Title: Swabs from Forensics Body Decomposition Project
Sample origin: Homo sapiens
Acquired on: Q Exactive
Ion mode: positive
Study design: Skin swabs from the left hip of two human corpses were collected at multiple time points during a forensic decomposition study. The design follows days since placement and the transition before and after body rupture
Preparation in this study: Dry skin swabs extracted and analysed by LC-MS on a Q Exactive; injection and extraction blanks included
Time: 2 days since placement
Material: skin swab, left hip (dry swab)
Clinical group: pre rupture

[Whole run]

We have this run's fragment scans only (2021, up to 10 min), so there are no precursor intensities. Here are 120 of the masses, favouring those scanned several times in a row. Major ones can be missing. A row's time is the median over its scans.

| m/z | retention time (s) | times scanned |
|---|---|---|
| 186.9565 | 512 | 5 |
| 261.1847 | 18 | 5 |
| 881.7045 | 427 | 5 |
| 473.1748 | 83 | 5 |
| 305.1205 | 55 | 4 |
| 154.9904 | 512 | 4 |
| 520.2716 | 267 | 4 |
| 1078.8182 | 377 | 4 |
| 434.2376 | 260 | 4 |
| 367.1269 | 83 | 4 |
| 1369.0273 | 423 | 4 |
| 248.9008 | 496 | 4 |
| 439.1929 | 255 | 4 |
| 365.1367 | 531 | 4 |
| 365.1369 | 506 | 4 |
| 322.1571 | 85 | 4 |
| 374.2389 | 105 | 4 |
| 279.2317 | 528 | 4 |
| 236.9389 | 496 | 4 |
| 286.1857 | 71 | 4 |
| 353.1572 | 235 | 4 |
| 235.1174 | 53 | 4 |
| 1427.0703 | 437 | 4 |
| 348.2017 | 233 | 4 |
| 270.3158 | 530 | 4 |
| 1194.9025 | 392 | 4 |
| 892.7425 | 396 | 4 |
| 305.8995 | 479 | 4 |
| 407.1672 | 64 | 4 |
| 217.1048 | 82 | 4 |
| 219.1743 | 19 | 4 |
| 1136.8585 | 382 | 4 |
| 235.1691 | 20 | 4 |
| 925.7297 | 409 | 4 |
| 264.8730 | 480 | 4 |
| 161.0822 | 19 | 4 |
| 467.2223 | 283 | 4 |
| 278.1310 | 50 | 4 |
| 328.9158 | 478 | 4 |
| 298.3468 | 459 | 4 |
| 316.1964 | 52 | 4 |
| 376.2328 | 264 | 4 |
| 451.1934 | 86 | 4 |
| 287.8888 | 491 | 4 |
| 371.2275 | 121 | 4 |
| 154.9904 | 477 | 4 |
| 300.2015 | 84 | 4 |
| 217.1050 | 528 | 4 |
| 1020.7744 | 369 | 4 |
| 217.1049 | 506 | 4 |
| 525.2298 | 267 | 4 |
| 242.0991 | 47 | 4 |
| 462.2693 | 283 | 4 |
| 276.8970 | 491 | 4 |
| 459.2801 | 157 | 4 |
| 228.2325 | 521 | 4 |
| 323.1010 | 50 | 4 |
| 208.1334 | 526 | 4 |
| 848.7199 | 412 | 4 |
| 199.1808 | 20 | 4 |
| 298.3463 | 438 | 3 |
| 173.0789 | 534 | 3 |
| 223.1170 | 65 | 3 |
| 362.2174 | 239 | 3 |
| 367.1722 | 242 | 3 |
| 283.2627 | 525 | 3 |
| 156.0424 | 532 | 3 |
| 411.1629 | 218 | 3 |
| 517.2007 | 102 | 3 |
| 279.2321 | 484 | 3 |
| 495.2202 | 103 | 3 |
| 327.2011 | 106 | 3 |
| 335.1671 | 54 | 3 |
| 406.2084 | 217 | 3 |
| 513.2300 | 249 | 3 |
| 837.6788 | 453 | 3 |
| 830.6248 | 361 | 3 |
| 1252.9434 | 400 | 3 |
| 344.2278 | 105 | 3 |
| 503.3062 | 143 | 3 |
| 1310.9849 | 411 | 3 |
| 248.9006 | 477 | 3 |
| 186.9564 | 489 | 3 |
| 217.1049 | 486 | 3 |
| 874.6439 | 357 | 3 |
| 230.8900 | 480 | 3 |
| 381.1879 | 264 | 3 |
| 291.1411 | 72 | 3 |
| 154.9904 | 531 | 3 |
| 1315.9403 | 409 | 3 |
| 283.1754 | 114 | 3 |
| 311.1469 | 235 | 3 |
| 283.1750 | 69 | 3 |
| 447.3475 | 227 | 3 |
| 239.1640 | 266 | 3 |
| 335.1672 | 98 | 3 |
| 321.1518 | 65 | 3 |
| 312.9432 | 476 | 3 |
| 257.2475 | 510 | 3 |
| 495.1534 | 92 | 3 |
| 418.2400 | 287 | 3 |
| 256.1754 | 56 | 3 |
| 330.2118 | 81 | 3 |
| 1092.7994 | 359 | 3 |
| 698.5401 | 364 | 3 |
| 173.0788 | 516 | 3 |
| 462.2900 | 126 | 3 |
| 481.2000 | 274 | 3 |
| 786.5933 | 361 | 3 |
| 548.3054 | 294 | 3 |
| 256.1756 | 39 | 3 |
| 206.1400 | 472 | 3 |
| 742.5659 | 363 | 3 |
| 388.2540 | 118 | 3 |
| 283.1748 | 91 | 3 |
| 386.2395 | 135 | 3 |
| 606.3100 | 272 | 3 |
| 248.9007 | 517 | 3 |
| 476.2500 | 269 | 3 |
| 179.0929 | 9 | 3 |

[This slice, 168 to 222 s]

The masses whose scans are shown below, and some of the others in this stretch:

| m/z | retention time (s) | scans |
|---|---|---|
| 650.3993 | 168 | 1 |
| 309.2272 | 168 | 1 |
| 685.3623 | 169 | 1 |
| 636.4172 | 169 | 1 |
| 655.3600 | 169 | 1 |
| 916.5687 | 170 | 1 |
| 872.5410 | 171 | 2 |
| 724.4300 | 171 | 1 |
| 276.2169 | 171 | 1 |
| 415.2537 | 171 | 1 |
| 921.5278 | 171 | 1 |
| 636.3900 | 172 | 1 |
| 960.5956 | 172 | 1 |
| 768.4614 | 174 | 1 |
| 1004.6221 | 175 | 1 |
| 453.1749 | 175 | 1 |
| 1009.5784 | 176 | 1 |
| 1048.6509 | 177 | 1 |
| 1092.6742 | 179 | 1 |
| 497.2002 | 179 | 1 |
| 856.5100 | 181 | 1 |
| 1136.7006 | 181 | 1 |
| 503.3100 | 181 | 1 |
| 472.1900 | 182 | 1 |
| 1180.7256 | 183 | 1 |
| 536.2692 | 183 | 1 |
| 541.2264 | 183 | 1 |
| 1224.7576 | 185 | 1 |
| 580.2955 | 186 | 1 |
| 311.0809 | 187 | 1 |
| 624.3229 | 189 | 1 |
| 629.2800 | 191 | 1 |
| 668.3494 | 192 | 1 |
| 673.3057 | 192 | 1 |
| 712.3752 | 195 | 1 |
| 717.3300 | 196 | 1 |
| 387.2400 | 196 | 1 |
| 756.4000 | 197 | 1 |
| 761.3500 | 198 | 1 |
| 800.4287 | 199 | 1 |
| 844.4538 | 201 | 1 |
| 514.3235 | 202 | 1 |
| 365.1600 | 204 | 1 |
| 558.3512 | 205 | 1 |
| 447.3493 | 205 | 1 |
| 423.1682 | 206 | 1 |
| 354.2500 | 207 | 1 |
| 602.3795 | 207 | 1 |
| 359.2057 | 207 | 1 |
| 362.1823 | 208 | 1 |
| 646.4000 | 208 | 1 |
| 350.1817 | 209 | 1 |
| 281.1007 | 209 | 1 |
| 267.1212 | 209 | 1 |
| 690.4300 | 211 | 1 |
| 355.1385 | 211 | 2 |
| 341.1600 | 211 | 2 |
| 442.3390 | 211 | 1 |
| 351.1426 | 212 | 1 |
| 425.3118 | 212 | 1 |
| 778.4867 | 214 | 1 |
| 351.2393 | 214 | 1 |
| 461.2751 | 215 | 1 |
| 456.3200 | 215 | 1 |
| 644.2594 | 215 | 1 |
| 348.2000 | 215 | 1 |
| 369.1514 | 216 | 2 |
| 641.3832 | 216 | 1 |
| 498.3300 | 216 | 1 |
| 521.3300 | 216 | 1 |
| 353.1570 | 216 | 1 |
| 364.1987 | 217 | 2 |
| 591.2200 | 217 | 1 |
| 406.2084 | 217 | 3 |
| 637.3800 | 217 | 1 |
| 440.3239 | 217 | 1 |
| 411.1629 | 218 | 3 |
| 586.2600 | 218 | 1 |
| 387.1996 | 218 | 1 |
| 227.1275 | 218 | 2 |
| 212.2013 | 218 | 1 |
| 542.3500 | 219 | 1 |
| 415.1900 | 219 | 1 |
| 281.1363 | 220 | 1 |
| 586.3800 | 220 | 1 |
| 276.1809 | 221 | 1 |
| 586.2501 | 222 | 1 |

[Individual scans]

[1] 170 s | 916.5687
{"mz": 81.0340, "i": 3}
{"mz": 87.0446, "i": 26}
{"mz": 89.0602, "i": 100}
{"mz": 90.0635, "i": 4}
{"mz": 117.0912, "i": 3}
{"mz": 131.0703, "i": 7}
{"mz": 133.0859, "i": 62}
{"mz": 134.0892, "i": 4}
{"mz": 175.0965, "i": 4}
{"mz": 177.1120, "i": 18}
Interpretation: [M+NH4]+ of C40H82O21, probably OCCOCCOCCOCCOCCOCCOCCOCCOCCOCCOCCOCCOCCOCCOCCOCCOCCOCCOCCOCCO. Estimated probability 0.77. Likely class: Organooxygen compounds.
Candidates for C40H82O21 [M+NH4]+, with the chance of each: OCCOCCOCCOCCOCCOCCOCCOCCOCCOCCOCCOCCOCCOCCOCCOCCOCCOCCOCCOCCO: 77%; something else: 23%
Assigned peaks: 87.0446 C4H7O2+; 89.0602 C4H9O2+ from *CCOCCO; 131.0703 C6H11O3+; 175.0965 C8H15O4+

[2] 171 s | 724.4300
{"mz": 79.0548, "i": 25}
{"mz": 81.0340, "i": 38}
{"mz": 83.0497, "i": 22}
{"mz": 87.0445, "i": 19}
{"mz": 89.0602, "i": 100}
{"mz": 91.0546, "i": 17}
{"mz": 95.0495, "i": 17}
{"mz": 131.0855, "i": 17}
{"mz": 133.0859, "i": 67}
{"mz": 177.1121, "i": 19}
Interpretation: Likely formula C31H62O17 ([M+NH4]+, ion C31H66NO17+). A better scan would help confirm this. Estimated probability 0.77.
Candidates for C31H62O17 [M+NH4]+, with the chance of each: O=C(O)CCOCCOCCOCCOCCOCCOCCOCCOCCOCCOCCOCCOCCOCCOCCO: 22%; COC(=O)COCCOCCOCCOCCOCCOCCOCCOCCOCCOCCOCCOCCOCCOCCO: 14%; something else: 64%
Assigned peaks: 79.0548 C6H7+; 81.0340 C5H5O+; 83.0497 C5H7O+; 87.0445 C4H7O2+; 89.0602 C4H9O2+; 91.0546 C7H7+; 95.0495 C6H7O+; 131.0855 C10H11+

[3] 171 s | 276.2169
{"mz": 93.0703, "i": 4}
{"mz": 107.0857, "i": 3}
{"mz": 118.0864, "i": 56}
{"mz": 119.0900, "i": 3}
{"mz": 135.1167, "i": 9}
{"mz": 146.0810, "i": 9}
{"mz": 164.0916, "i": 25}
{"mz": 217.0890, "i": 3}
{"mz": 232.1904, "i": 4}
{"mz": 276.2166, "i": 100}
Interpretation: Likely formula C14H30NO4 ([M]+, ion C14H30NO4+). Estimated probability 0.90.
Candidates for C14H30NO4 [M]+, with the chance of each: CCCCCCCC[N+](CCO)(CCO)CC(=O)O (in silico): 22%; something else: 78%
Assigned peaks: 93.0703 C7H9+; 107.0857 C8H11+; 118.0864 C5H12NO2+; 135.1167 C10H15+; 146.0810 C6H12NO3+; 164.0916 C6H14NO4+; 232.1904 C12H26NO3+ (loss of C2H4O); 276.2166 C14H30NO4+ (precursor)

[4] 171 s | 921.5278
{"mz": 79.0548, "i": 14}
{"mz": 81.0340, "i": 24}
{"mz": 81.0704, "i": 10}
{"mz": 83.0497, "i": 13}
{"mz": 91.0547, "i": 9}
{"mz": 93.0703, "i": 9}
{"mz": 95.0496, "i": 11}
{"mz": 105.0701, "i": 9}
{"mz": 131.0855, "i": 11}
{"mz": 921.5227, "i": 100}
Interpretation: Comes out with scan 1, and together they fit one molecule, C40H82O21, as [M+NH4]+ there and [M+Na]+ here. [M+Na]+ of C40H82O21; best candidate, uncertain: OCCOCCOCCOCCOCCOCCOCCOCCOCCOCCOCCOCCOCCOCCOCCOCCOCCOCCOCCOCCO. Another ion of the same compound would help confirm this. Estimated probability 0.68.
Assigned peaks: 79.0548 C6H7+; 81.0340 C5H5O+; 81.0704 C6H9+; 83.0497 C5H7O+; 91.0547 C7H7+; 93.0703 C7H9+; 95.0496 C6H7O+; 105.0701 C8H9+; 131.0855 C10H11+; 921.5227 C40H82NaO21+ (precursor)

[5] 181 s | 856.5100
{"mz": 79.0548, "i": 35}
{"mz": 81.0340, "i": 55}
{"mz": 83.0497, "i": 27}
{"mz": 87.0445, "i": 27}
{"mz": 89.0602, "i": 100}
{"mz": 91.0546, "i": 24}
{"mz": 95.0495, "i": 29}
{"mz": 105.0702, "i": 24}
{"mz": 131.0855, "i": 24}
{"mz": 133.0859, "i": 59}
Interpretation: By mass alone: 131.0855 C10H11+, 105.0702 C8H9+, 91.0546 C7H7+, 89.0602 C4H9O2+, 87.0445 C4H7O2+, 79.0548 C6H7+. No confident formula. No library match.

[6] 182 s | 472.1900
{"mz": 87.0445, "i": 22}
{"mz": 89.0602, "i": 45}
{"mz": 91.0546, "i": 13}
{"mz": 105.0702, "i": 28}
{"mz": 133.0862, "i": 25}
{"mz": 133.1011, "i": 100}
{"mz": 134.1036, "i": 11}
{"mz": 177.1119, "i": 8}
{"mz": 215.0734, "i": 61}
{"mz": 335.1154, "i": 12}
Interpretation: By mass alone: 105.0702 C8H9+, 91.0546 C7H7+, 89.0602 C4H9O2+, 87.0445 C4H7O2+. No confident formula. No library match.

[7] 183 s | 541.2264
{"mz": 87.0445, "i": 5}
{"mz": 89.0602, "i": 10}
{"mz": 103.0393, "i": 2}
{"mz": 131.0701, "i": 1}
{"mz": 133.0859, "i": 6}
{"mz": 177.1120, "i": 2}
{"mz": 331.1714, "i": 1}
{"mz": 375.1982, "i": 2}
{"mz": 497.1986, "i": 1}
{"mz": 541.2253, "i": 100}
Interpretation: Likely formula C24H38O12 ([M+Na]+, ion C24H38NaO12+). Estimated probability 0.92. Likely class: Benzene and substituted derivatives. Another ion of the same compound would help confirm this.
Assigned peaks: 87.0445 C4H7O2+; 89.0602 C4H9O2+; 103.0393 C4H7O3+; 131.0701 C6H11O3+; 331.1714 C14H28NaO7+; 375.1982 C16H32NaO8+; 497.1986 C22H34NaO11+ (loss of C2H4O); 541.2253 C24H38NaO12+ (precursor)

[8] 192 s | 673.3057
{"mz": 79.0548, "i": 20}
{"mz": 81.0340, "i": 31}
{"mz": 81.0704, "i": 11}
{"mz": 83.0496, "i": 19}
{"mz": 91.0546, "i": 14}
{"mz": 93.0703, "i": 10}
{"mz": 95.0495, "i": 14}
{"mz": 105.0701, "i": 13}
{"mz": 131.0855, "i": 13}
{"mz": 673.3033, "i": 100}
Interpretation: Likely formula C30H50O15 ([M+Na]+, ion C30H50NaO15+). Estimated probability 0.90. Likely class: Benzene and substituted derivatives. Another ion of the same compound would help confirm this.
Assigned peaks: 79.0548 C6H7+; 81.0340 C5H5O+; 81.0704 C6H9+; 83.0496 C5H7O+; 91.0546 C7H7+; 93.0703 C7H9+; 95.0495 C6H7O+; 105.0701 C8H9+; 131.0855 C10H11+; 673.3033 C30H50NaO15+ (precursor)

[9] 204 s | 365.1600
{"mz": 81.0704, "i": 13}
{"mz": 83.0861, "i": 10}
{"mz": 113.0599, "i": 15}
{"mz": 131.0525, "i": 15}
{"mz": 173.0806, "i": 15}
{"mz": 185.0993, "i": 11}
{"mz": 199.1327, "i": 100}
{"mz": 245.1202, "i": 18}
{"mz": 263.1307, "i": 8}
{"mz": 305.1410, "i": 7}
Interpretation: Tentative composition C19H25O7+. Estimated probability 0.57.
Assigned peaks: 81.0704 C6H9+; 83.0861 C6H11+; 113.0599 C6H9O2+; 173.0806 C8H13O4+; 199.1327 C11H19O3+; 305.1410 C17H21O5+ (loss of C2H4O2)

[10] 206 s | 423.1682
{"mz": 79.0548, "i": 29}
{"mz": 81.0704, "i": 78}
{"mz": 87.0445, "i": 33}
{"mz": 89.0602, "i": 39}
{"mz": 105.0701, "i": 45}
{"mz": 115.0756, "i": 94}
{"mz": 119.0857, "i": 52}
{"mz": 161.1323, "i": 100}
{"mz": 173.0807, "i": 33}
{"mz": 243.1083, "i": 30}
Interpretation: By mass alone: 161.1323 C12H17+, 119.0857 C9H11+, 105.0701 C8H9+, 89.0602 C4H9O2+, 87.0445 C4H7O2+, 81.0704 C6H9+, 79.0548 C6H7+. Ranked ion formulas (unconfirmed): C18H31O9S+, score 0.25. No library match.

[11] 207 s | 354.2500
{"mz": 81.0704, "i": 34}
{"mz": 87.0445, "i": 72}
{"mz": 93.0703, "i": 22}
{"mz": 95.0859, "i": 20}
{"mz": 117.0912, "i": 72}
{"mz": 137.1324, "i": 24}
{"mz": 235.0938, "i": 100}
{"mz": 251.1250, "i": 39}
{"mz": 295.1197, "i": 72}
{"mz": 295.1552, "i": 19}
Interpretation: By mass alone: 137.1324 C10H17+, 95.0859 C7H11+, 93.0703 C7H9+, 87.0445 C4H7O2+, 81.0704 C6H9+. No confident formula. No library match.

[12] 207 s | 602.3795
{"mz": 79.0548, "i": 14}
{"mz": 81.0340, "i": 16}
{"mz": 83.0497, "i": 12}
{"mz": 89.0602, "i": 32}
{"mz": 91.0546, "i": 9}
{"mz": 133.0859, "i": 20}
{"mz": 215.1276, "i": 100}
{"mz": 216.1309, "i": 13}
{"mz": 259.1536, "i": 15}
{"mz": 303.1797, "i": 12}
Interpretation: Likely formula C27H52O13 ([M+NH4]+, ion C27H56NO13+). A better scan would help confirm this. Estimated probability 0.83.
Candidates for C27H52O13 [M+NH4]+, with the chance of each: O=C(O)CCCCCCCC(=O)OCCOCCOCCOCCOCCOCCOCCOCCOCCO (in silico): 12%; O=C(CCCCCCCC(=O)OCCOCCOCCOCCOCCO)OCCOCCOCCOCCO (in silico): 6%; something else: 82%
Assigned peaks: 79.0548 C6H7+; 81.0340 C5H5O+; 83.0497 C5H7O+; 89.0602 C4H9O2+; 91.0546 C7H7+; 215.1276 C11H19O4+; 259.1536 C13H23O5+; 303.1797 C15H27O6+

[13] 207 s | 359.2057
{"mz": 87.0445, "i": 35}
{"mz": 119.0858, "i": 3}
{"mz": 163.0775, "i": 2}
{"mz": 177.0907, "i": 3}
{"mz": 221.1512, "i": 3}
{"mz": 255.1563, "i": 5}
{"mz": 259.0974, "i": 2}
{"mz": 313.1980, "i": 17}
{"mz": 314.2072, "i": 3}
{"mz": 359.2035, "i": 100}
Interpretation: By mass alone: 119.0858 C9H11+, 87.0445 C4H7O2+. No confident formula. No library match.

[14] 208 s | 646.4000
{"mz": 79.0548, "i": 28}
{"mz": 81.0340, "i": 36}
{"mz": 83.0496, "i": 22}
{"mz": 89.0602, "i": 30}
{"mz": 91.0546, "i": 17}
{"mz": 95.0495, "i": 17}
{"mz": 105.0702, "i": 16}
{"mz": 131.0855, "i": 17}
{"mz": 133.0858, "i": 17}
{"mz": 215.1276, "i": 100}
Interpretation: Likely formula C29H56O14 ([M+NH4]+, ion C29H60NO14+). A better scan would help confirm this. Estimated probability 0.79.
Candidates for C29H56O14 [M+NH4]+, with the chance of each: C#CCOCCOCCOCCOCCOCCOCCOCCOCCOCCOCCOCCOCCOCCO: 10%; O=C(O)CCCCCCCC(=O)OCCOCCOCCOCCOCCOCCOCCOCCOCCOCCO (in silico): 8%; something else: 82%
Assigned peaks: 79.0548 C6H7+; 81.0340 C5H5O+; 83.0496 C5H7O+; 89.0602 C4H9O2+; 91.0546 C7H7+; 95.0495 C6H7O+; 105.0702 C8H9+; 131.0855 C10H11+; 215.1276 C11H19O4+

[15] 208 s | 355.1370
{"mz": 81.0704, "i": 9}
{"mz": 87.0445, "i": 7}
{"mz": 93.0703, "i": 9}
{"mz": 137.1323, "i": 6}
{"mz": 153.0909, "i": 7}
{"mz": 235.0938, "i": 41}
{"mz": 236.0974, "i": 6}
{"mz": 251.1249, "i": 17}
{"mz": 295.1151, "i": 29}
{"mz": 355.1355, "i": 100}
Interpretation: Likely formula C15H24O8 ([M+Na]+, ion C15H24NaO8+). Estimated probability 0.76.
Assigned peaks: 81.0704 C6H9+; 87.0445 C4H7O2+; 93.0703 C7H9+; 137.1323 C10H17+; 153.0909 C9H13O2+; 235.0938 C11H16NaO4+; 251.1249 C12H20NaO4+; 295.1151 C13H20NaO6+ (loss of C2H4O2); 355.1355 C15H24NaO8+ (precursor)

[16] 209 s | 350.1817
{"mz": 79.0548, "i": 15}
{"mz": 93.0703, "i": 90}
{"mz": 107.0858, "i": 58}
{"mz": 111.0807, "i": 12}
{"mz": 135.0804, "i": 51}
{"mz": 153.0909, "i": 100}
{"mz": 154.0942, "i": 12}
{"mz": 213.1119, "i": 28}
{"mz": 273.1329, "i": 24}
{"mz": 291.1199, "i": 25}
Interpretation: Appears at about the same time as scan 15, and together they fit one molecule, C15H24O8, as [M+Na]+ there and [M+NH4]+ here. That would make the ion C15H28NO8+.
Assigned peaks: 79.0548 C6H7+; 93.0703 C7H9+; 107.0858 C8H11+; 111.0807 C7H11O+; 135.0804 C9H11O+; 153.0909 C9H13O2+; 213.1119 C11H17O4+; 273.1329 C13H21O6+ (loss of C2H7NO2)

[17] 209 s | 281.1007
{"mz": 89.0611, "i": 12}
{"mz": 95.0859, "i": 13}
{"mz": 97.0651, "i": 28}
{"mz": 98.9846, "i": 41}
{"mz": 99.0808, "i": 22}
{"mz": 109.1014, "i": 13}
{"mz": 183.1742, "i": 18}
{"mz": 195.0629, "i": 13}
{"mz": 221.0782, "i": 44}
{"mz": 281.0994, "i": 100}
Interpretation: Tentative composition C12H18NaO6+. Estimated probability 0.72.
Assigned peaks: 95.0859 C7H11+; 97.0651 C6H9O+; 99.0808 C6H11O+; 109.1014 C8H13+; 195.0629 C8H12NaO4+ (loss of C4H6O2); 221.0782 C10H14NaO4+ (loss of C2H4O2); 281.0994 C12H18NaO6+ (precursor)

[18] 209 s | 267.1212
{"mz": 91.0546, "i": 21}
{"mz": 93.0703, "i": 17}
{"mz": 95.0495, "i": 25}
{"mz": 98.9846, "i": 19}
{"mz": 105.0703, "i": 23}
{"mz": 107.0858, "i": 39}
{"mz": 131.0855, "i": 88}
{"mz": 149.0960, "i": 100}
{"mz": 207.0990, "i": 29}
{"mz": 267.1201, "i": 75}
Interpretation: Tentative composition C12H20NaO5+. A better scan would help confirm this. Estimated probability 0.75.
Assigned peaks: 91.0546 C7H7+; 93.0703 C7H9+; 95.0495 C6H7O+; 105.0703 C8H9+; 107.0858 C8H11+; 131.0855 C10H11+; 149.0960 C10H13O+; 207.0990 C10H16NaO3+ (loss of C2H4O2); 267.1201 C12H20NaO5+ (precursor)

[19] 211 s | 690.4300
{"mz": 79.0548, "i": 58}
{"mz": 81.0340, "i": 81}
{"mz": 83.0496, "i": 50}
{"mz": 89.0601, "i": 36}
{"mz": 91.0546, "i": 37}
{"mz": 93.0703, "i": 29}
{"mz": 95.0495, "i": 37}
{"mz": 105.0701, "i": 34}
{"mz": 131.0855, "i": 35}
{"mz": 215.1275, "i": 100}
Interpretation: By mass alone: 131.0855 C10H11+, 105.0701 C8H9+, 93.0703 C7H9+, 91.0546 C7H7+, 89.0601 C4H9O2+, 79.0548 C6H7+. No confident formula. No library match.

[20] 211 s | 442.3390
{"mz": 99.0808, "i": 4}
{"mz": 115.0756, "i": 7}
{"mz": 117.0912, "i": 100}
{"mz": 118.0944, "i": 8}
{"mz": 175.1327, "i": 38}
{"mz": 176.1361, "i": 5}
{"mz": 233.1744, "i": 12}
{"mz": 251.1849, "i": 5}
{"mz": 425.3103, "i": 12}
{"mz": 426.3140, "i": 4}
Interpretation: [M+NH4]+ of C21H44O8, probably PPG (7), CC(O)COC(C)COC(C)COC(C)COC(C)COC(C)COC(C)CO. Estimated probability 0.75. Likely class: Organooxygen compounds.
Candidates for C21H44O8 [M+NH4]+, with the chance of each: PPG (7), CC(O)COC(C)COC(C)COC(C)COC(C)COC(C)COC(C)CO: 75%; CC(O)COCC(C)OCC(C)OCC(C)OCC(C)OCC(C)OCC(C)O: 4%; something else: 21%
Assigned peaks: 99.0808 C6H11O+; 115.0756 C6H11O2+; 117.0912 C6H13O2+; 175.1327 C9H19O3+; 233.1744 C12H25O4+; 251.1849 C12H27O5+; 425.3103 C21H45O8+ (loss of NH3)

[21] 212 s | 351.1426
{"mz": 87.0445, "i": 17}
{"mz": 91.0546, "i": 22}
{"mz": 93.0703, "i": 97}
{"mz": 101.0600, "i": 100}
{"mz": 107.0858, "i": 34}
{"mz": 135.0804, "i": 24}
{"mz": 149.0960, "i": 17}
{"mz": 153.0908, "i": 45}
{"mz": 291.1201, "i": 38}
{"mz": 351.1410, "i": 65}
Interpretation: Likely formula C16H24O7 ([M+Na]+, ion C16H24NaO7+). A better scan would help confirm this. Estimated probability 0.86.
Assigned peaks: 87.0445 C4H7O2+; 91.0546 C7H7+; 93.0703 C7H9+; 101.0600 C5H9O2+; 107.0858 C8H11+; 135.0804 C9H11O+; 149.0960 C10H13O+; 153.0908 C9H13O2+; 291.1201 C14H20NaO5+ (loss of C2H4O2); 351.1410 C16H24NaO7+ (precursor)

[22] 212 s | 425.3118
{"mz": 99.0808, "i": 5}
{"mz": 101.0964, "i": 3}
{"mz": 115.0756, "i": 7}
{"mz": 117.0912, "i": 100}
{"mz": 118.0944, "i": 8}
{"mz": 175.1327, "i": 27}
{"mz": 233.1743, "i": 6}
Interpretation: Comes out with scan 20, and together they fit one molecule, C21H44O8, as [M+NH4]+ there and [M+H]+ here. [M+H]+ of C21H44O8; best candidate, uncertain: PPG (7), CC(O)COC(C)COC(C)COC(C)COC(C)COC(C)COC(C)CO. Estimated probability 0.68. Likely class: Organooxygen compounds.
Candidates for C21H44O8 [M+H]+, with the chance of each: PPG (7), CC(O)COC(C)COC(C)COC(C)COC(C)COC(C)COC(C)CO: 68%; CC(O)COCC(C)OCC(C)OCC(C)OCC(C)OCC(C)OCC(C)O: 7%; OCCCOCCCOCCCOCCCOCCCOCCCOCCCO: 6%; something else: 19%
Assigned peaks: 99.0808 C6H11O+; 115.0756 C6H11O2+; 117.0912 C6H13O2+; 175.1327 C9H19O3+; 233.1743 C12H25O4+

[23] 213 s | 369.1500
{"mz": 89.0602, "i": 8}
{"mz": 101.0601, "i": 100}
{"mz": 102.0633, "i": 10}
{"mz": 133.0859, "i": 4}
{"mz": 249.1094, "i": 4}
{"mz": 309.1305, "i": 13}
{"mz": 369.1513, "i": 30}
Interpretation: Neutral losses: C2H4O2 to 309.1305. By mass alone: 89.0602 C4H9O2+. Ranked ion formulas (unconfirmed): C13H25N2O10+, score 0.23. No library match.

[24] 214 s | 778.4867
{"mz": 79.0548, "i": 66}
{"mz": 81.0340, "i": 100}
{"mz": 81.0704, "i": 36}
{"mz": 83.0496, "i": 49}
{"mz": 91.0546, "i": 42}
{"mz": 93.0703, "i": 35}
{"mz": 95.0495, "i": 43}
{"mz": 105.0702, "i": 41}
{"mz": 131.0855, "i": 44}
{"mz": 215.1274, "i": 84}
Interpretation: By mass alone: 131.0855 C10H11+, 105.0702 C8H9+, 93.0703 C7H9+, 91.0546 C7H7+, 81.0704 C6H9+, 79.0548 C6H7+. No confident formula. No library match.

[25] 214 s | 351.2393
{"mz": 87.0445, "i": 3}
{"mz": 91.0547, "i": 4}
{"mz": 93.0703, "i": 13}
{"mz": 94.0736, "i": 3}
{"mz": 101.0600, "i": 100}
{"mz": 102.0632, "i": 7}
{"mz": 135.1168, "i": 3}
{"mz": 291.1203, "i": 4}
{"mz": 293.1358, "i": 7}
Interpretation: Tentative composition C17H35O7+. Estimated probability 0.74. Likely class: Organooxygen compounds.
Assigned peaks: 93.0703 C7H9+; 101.0600 C5H9O2+

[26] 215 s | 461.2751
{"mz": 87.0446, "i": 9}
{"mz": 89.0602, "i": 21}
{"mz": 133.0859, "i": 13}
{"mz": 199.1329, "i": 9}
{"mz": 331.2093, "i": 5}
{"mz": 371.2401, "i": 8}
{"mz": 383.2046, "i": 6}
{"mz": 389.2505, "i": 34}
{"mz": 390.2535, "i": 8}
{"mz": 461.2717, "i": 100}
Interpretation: By mass alone: 89.0602 C4H9O2+, 87.0446 C4H7O2+. No confident formula. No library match.

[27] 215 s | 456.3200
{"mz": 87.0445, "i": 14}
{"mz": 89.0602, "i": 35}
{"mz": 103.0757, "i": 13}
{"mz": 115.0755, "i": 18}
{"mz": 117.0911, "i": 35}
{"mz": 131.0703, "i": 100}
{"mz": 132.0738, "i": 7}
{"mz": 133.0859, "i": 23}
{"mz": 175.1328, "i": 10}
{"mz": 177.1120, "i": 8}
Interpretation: By mass alone: 89.0602 C4H9O2+, 87.0445 C4H7O2+. No confident formula. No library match.

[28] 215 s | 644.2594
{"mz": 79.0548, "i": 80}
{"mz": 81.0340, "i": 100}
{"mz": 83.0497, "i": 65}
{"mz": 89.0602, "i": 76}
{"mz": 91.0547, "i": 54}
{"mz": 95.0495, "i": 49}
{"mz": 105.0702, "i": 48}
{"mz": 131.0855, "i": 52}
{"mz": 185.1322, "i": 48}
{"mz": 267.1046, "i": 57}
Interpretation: By mass alone: 131.0855 C10H11+, 105.0702 C8H9+, 91.0547 C7H7+, 89.0602 C4H9O2+, 79.0548 C6H7+. Ranked ion formulas (unconfirmed): C29H42NO15+, score 0.09. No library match.

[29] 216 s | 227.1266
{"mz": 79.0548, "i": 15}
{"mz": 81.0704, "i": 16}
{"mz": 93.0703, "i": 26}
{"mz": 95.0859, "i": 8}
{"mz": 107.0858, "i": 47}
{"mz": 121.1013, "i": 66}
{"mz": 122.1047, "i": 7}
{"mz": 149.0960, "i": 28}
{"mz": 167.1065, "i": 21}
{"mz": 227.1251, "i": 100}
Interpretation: Tentative composition C10H20NaO4+. Estimated probability 0.53.
Assigned peaks: 79.0548 C6H7+; 81.0704 C6H9+; 93.0703 C7H9+; 95.0859 C7H11+; 107.0858 C8H11+; 121.1013 C9H13+; 149.0960 C10H13O+; 167.1065 C10H15O2+; 227.1251 C10H20NaO4+ (precursor)

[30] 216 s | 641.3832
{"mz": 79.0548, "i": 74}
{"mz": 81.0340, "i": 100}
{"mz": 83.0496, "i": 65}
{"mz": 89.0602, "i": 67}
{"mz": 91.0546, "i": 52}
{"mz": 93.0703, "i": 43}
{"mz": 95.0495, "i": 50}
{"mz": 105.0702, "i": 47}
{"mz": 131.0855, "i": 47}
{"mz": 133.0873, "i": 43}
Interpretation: By mass alone: 131.0855 C10H11+, 105.0702 C8H9+, 93.0703 C7H9+, 91.0546 C7H7+, 89.0602 C4H9O2+, 79.0548 C6H7+. No confident formula. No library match.

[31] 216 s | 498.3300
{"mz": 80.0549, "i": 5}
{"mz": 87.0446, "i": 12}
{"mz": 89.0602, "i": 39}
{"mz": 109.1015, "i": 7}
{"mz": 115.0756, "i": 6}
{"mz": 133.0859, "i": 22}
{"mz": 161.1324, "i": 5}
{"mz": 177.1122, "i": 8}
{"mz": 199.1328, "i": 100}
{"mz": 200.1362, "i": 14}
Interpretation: Tentative composition C23H48NO10+. Estimated probability 0.78.
Assigned peaks: 87.0446 C4H7O2+; 89.0602 C4H9O2+; 109.1015 C8H13+; 115.0756 C6H11O2+; 161.1324 C12H17+; 199.1328 C11H19O3+

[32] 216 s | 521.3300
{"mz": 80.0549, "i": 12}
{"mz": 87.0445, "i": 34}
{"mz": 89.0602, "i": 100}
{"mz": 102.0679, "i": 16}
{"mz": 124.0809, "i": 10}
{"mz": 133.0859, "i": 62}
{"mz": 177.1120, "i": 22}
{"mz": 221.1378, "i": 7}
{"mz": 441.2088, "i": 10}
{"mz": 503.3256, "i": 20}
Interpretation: By mass alone: 89.0602 C4H9O2+, 87.0445 C4H7O2+. Ranked ion formulas (unconfirmed): C26H49O10+, score 0.22. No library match.

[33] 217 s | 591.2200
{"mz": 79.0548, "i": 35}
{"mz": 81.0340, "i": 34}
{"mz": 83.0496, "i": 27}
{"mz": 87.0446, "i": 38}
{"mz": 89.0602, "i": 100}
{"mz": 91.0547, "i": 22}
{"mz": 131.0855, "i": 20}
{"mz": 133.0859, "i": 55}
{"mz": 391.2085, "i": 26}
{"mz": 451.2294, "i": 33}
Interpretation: By mass alone: 131.0855 C10H11+, 91.0547 C7H7+, 89.0602 C4H9O2+, 87.0446 C4H7O2+, 81.0340 C5H5O+, 79.0548 C6H7+. Ranked ion formulas (unconfirmed): C33H35O10+, score 0.08. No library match.

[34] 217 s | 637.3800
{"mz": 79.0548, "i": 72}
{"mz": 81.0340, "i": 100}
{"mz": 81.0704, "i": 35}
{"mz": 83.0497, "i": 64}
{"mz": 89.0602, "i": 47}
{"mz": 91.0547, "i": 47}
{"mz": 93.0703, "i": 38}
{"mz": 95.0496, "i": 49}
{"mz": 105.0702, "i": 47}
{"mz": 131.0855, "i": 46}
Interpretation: By mass alone: 131.0855 C10H11+, 105.0702 C8H9+, 93.0703 C7H9+, 91.0547 C7H7+, 89.0602 C4H9O2+, 81.0704 C6H9+, 81.0340 C5H5O+, 79.0548 C6H7+. Ranked ion formulas (unconfirmed): C31H57O13+, score 0.23. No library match.

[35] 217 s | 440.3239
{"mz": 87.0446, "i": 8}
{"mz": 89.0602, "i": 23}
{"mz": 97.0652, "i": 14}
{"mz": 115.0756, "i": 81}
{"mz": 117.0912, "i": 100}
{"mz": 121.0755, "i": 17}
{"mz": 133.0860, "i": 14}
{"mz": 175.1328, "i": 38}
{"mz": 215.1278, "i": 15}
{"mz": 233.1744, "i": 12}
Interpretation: By mass alone: 89.0602 C4H9O2+, 87.0446 C4H7O2+. No confident formula. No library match.

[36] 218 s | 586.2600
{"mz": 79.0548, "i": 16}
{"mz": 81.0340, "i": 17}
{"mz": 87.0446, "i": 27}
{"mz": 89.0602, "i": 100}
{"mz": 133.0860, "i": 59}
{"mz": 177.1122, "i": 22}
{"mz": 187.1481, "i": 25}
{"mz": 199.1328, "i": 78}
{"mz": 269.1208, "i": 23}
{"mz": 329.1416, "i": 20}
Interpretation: By mass alone: 89.0602 C4H9O2+, 87.0446 C4H7O2+, 81.0340 C5H5O+, 79.0548 C6H7+. No confident formula. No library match.

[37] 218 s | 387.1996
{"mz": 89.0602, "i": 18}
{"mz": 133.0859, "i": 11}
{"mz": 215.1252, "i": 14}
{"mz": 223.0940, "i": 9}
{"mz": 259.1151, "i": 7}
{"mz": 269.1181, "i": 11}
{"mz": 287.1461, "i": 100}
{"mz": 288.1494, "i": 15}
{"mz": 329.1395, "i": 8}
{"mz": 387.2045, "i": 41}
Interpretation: By mass alone: 89.0602 C4H9O2+. No confident formula. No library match.

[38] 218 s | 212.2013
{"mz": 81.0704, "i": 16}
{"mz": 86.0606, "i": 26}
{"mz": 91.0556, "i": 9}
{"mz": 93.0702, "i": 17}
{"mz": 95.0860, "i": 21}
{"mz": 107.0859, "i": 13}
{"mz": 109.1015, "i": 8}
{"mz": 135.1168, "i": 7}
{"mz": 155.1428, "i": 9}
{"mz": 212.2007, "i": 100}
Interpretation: Composition C13H26NO+; not identified further. Estimated probability 0.91.
Assigned peaks: 81.0704 C6H9+; 86.0606 C4H8NO+; 93.0702 C7H9+; 95.0860 C7H11+; 107.0859 C8H11+; 109.1015 C8H13+; 135.1168 C10H15+; 155.1428 C10H19O+ (loss of C3H7N); 212.2007 C13H26NO+ (precursor)

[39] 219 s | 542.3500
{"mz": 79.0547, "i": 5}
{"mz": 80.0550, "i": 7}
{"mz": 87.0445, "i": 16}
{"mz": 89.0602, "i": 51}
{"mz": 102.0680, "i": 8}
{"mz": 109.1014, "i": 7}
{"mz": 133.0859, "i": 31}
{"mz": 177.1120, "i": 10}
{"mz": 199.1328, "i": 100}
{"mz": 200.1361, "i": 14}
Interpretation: By mass alone: 109.1014 C8H13+, 89.0602 C4H9O2+, 87.0445 C4H7O2+. Ranked ion formulas (unconfirmed): C29H52NO6S+, score 0.45. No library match.

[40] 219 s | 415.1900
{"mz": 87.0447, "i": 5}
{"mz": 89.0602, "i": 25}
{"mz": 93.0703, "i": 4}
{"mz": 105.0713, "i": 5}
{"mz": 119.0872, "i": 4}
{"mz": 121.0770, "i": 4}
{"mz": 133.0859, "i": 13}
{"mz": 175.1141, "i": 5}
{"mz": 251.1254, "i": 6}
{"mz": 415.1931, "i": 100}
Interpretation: By mass alone: 93.0703 C7H9+, 89.0602 C4H9O2+, 87.0447 C4H7O2+. No confident formula. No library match.

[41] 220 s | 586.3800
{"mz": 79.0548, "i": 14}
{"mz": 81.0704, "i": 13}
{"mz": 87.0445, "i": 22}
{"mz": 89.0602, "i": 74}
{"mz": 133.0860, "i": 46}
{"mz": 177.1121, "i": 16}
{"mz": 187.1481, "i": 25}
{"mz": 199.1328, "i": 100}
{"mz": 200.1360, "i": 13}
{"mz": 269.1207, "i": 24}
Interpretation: Tentative composition C27H56NO12+. This spectrum alone may not be enough to confirm it. Estimated probability 0.65.
Assigned peaks: 79.0548 C6H7+; 81.0704 C6H9+; 87.0445 C4H7O2+; 89.0602 C4H9O2+; 187.1481 C14H19+; 199.1328 C11H19O3+

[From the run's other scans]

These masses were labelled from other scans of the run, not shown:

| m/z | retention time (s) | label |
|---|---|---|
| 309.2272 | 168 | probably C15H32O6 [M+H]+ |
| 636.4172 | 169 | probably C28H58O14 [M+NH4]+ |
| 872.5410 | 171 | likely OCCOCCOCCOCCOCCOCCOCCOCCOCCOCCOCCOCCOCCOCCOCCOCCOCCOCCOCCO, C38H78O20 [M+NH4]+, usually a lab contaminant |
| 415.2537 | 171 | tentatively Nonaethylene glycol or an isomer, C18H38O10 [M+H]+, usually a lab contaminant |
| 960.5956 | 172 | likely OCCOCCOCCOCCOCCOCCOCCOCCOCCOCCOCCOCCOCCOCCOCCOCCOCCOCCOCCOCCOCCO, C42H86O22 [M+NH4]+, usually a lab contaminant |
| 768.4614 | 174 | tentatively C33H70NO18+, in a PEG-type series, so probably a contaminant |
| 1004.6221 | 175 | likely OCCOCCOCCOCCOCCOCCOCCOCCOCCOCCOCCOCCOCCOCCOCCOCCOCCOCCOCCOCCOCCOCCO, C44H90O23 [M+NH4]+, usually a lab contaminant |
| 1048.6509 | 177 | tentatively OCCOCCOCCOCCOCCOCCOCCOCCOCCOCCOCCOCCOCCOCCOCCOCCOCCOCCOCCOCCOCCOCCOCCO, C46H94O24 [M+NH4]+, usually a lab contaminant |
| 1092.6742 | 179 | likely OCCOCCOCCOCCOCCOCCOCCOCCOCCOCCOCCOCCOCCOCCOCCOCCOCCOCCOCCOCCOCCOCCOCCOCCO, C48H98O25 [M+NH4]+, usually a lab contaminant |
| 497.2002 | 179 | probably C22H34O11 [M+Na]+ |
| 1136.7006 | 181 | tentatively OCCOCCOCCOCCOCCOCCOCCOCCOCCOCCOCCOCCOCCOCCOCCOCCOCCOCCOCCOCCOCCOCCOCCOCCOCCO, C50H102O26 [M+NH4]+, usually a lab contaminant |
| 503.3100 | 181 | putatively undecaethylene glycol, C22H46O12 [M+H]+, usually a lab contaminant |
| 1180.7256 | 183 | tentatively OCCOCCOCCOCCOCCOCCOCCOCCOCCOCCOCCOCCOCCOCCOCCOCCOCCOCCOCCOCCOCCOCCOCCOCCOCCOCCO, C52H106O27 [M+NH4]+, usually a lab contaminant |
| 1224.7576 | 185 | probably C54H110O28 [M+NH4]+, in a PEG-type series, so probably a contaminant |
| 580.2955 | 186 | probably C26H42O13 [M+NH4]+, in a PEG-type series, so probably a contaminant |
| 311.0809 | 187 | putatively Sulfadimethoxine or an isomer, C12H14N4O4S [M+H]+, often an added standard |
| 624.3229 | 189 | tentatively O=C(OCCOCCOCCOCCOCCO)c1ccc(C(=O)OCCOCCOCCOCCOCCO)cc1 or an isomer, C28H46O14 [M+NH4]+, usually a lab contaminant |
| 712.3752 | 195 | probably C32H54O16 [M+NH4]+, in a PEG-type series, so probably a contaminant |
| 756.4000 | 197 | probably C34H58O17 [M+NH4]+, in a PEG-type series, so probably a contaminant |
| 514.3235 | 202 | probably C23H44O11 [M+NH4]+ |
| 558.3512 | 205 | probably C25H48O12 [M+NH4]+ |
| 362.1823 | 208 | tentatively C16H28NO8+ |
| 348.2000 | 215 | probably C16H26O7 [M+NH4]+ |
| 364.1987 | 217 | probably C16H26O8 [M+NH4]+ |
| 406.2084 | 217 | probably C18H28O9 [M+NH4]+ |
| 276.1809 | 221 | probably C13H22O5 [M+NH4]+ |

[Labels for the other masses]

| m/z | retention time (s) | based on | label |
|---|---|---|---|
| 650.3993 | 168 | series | likely an ethoxylated polymer, one of a series with steps of C2H4O |
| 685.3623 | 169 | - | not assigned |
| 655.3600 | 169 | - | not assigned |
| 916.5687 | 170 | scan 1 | likely OCCOCCOCCOCCOCCOCCOCCOCCOCCOCCOCCOCCOCCOCCOCCOCCOCCOCCOCCOCCO, C40H82O21 [M+NH4]+, usually a lab contaminant |
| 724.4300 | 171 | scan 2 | probably C31H62O17 [M+NH4]+, in a PEG-type series, so probably a contaminant |
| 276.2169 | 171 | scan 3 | probably C14H30NO4 [M]+ |
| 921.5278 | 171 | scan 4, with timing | probably [M+Na]+ of the molecule that gives 916.5687 (C40H82O21), usually a lab contaminant |
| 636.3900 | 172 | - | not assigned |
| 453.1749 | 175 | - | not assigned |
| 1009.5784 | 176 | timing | probably [M+Na]+ of the molecule that gives 1004.6221 (C44H90O23), usually a lab contaminant |
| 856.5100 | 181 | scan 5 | not assigned |
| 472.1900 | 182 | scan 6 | not assigned |
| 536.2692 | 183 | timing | probably [M+NH4]+ of the molecule that gives 541.2264 (C24H38O12) |
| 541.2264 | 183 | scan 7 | probably C24H38O12 [M+Na]+ |
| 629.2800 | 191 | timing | probably [M+Na]+ of the molecule that gives 624.3229 (C28H46O14), usually a lab contaminant |
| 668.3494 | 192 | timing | probably [M+NH4]+ of the molecule that gives 673.3057 (C30H50O15) |
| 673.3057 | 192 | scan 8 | probably C30H50O15 [M+Na]+ |
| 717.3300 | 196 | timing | probably [M+Na]+ of the molecule that gives 712.3752 (C32H54O16), in a PEG-type series, so probably a contaminant |
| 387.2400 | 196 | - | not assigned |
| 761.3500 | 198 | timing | probably [M+Na]+ of the molecule that gives 756.4000 (C34H58O17), in a PEG-type series, so probably a contaminant |
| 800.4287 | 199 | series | likely an ethoxylated polymer, one of a series with steps of C2H4O |
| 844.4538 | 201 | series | likely an ethoxylated polymer, one of a series with steps of C2H4O |
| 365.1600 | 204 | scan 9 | tentatively C19H25O7+ |
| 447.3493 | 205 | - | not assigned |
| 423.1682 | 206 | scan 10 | not assigned |
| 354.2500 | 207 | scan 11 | not assigned |
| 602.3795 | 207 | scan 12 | probably C27H52O13 [M+NH4]+ |
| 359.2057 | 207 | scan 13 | not assigned |
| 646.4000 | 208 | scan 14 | probably C29H56O14 [M+NH4]+ |
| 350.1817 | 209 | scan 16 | probably C15H24O8 [M+NH4]+ |
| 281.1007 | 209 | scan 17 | tentatively C12H18NaO6+ |
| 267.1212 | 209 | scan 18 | tentatively C12H20NaO5+ |
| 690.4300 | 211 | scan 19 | not assigned |
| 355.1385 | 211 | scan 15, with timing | probably [M+Na]+ of the molecule that gives 350.1817 (C15H24O8) |
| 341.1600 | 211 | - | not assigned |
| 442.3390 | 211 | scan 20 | likely PPG (7), C21H44O8 [M+NH4]+, usually a lab contaminant |
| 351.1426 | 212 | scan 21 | probably C16H24O7 [M+Na]+ |
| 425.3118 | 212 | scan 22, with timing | probably [M+H]+ of the molecule that gives 442.3390 (likely PPG (7)), usually a lab contaminant |
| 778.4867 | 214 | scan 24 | not assigned |
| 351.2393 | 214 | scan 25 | tentatively C17H35O7+ |
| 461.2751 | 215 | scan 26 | not assigned |
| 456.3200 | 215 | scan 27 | not assigned |
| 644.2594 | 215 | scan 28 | not assigned |
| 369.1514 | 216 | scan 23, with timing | probably [M+Na]+ of the molecule that gives 364.1987 (C16H26O8) |
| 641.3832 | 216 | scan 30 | not assigned |
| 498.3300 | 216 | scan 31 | tentatively C23H48NO10+ |
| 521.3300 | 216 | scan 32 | not assigned |
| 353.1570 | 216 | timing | probably [M+Na]+ of the molecule that gives 348.2000 (C16H26O7) |
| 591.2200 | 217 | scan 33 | not assigned |
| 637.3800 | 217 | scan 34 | not assigned |
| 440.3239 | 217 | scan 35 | not assigned |
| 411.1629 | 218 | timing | probably [M+Na]+ of the molecule that gives 406.2084 (C18H28O9) |
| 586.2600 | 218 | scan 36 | not assigned |
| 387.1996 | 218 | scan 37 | not assigned |
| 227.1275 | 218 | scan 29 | tentatively C10H20NaO4+ |
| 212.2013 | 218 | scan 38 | C13H26NO+ |
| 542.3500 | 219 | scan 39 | not assigned |
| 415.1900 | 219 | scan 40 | not assigned |
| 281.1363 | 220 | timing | probably [M+Na]+ of the molecule that gives 276.1809 (C13H22O5) |
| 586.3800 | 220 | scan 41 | tentatively C27H56NO12+ |
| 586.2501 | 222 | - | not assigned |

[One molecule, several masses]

- At 170 s, 2 masses probably come from one molecule, likely OCCOCCOCCOCCOCCOCCOCCOCCOCCOCCOCCOCCOCCOCCOCCOCCOCCOCCOCCOCCO (C40H82O21), usually a lab contaminant: 916.5687 [M+NH4]+ and 921.5278 [M+Na]+.
- At 175 s, 2 masses probably come from one molecule, likely OCCOCCOCCOCCOCCOCCOCCOCCOCCOCCOCCOCCOCCOCCOCCOCCOCCOCCOCCOCCOCCOCCO (C44H90O23), usually a lab contaminant: 1004.6221 [M+NH4]+ and 1009.5784 [M+Na]+.
- At 183 s, 2 masses probably come from one molecule, C24H38O12: 541.2264 [M+Na]+ and 536.2692 [M+NH4]+.
- At 189 s, 2 masses probably come from one molecule, tentatively O=C(OCCOCCOCCOCCOCCO)c1ccc(C(=O)OCCOCCOCCOCCOCCO)cc1 or an isomer (C28H46O14), usually a lab contaminant: 624.3229 [M+NH4]+ and 629.2800 [M+Na]+.
- At 192 s, 2 masses probably come from one molecule, C30H50O15: 673.3057 [M+Na]+ and 668.3494 [M+NH4]+.
- At 195 s, 2 masses probably come from one molecule, C32H54O16, in a PEG-type series, so probably a contaminant: 712.3752 [M+NH4]+ and 717.3300 [M+Na]+.
- At 197 s, 2 masses probably come from one molecule, C34H58O17, in a PEG-type series, so probably a contaminant: 756.4000 [M+NH4]+ and 761.3500 [M+Na]+.
- At 209 s, 2 masses probably come from one molecule, C15H24O8: 350.1817 [M+NH4]+ and 355.1385 [M+Na]+.
- At 211 s, 2 masses probably come from one molecule, likely PPG (7) (C21H44O8), usually a lab contaminant: 442.3390 [M+NH4]+ and 425.3118 [M+H]+.
- At 215 s, 2 masses probably come from one molecule, C16H26O7: 348.2000 [M+NH4]+ and 353.1570 [M+Na]+.
- At 217 s, 2 masses probably come from one molecule, C16H26O8: 364.1987 [M+NH4]+ and 369.1514 [M+Na]+.
- At 217 s, 2 masses probably come from one molecule, C18H28O9: 406.2084 [M+NH4]+ and 411.1629 [M+Na]+.
- At 221 s, 2 masses probably come from one molecule, C13H22O5: 276.1809 [M+NH4]+ and 281.1363 [M+Na]+.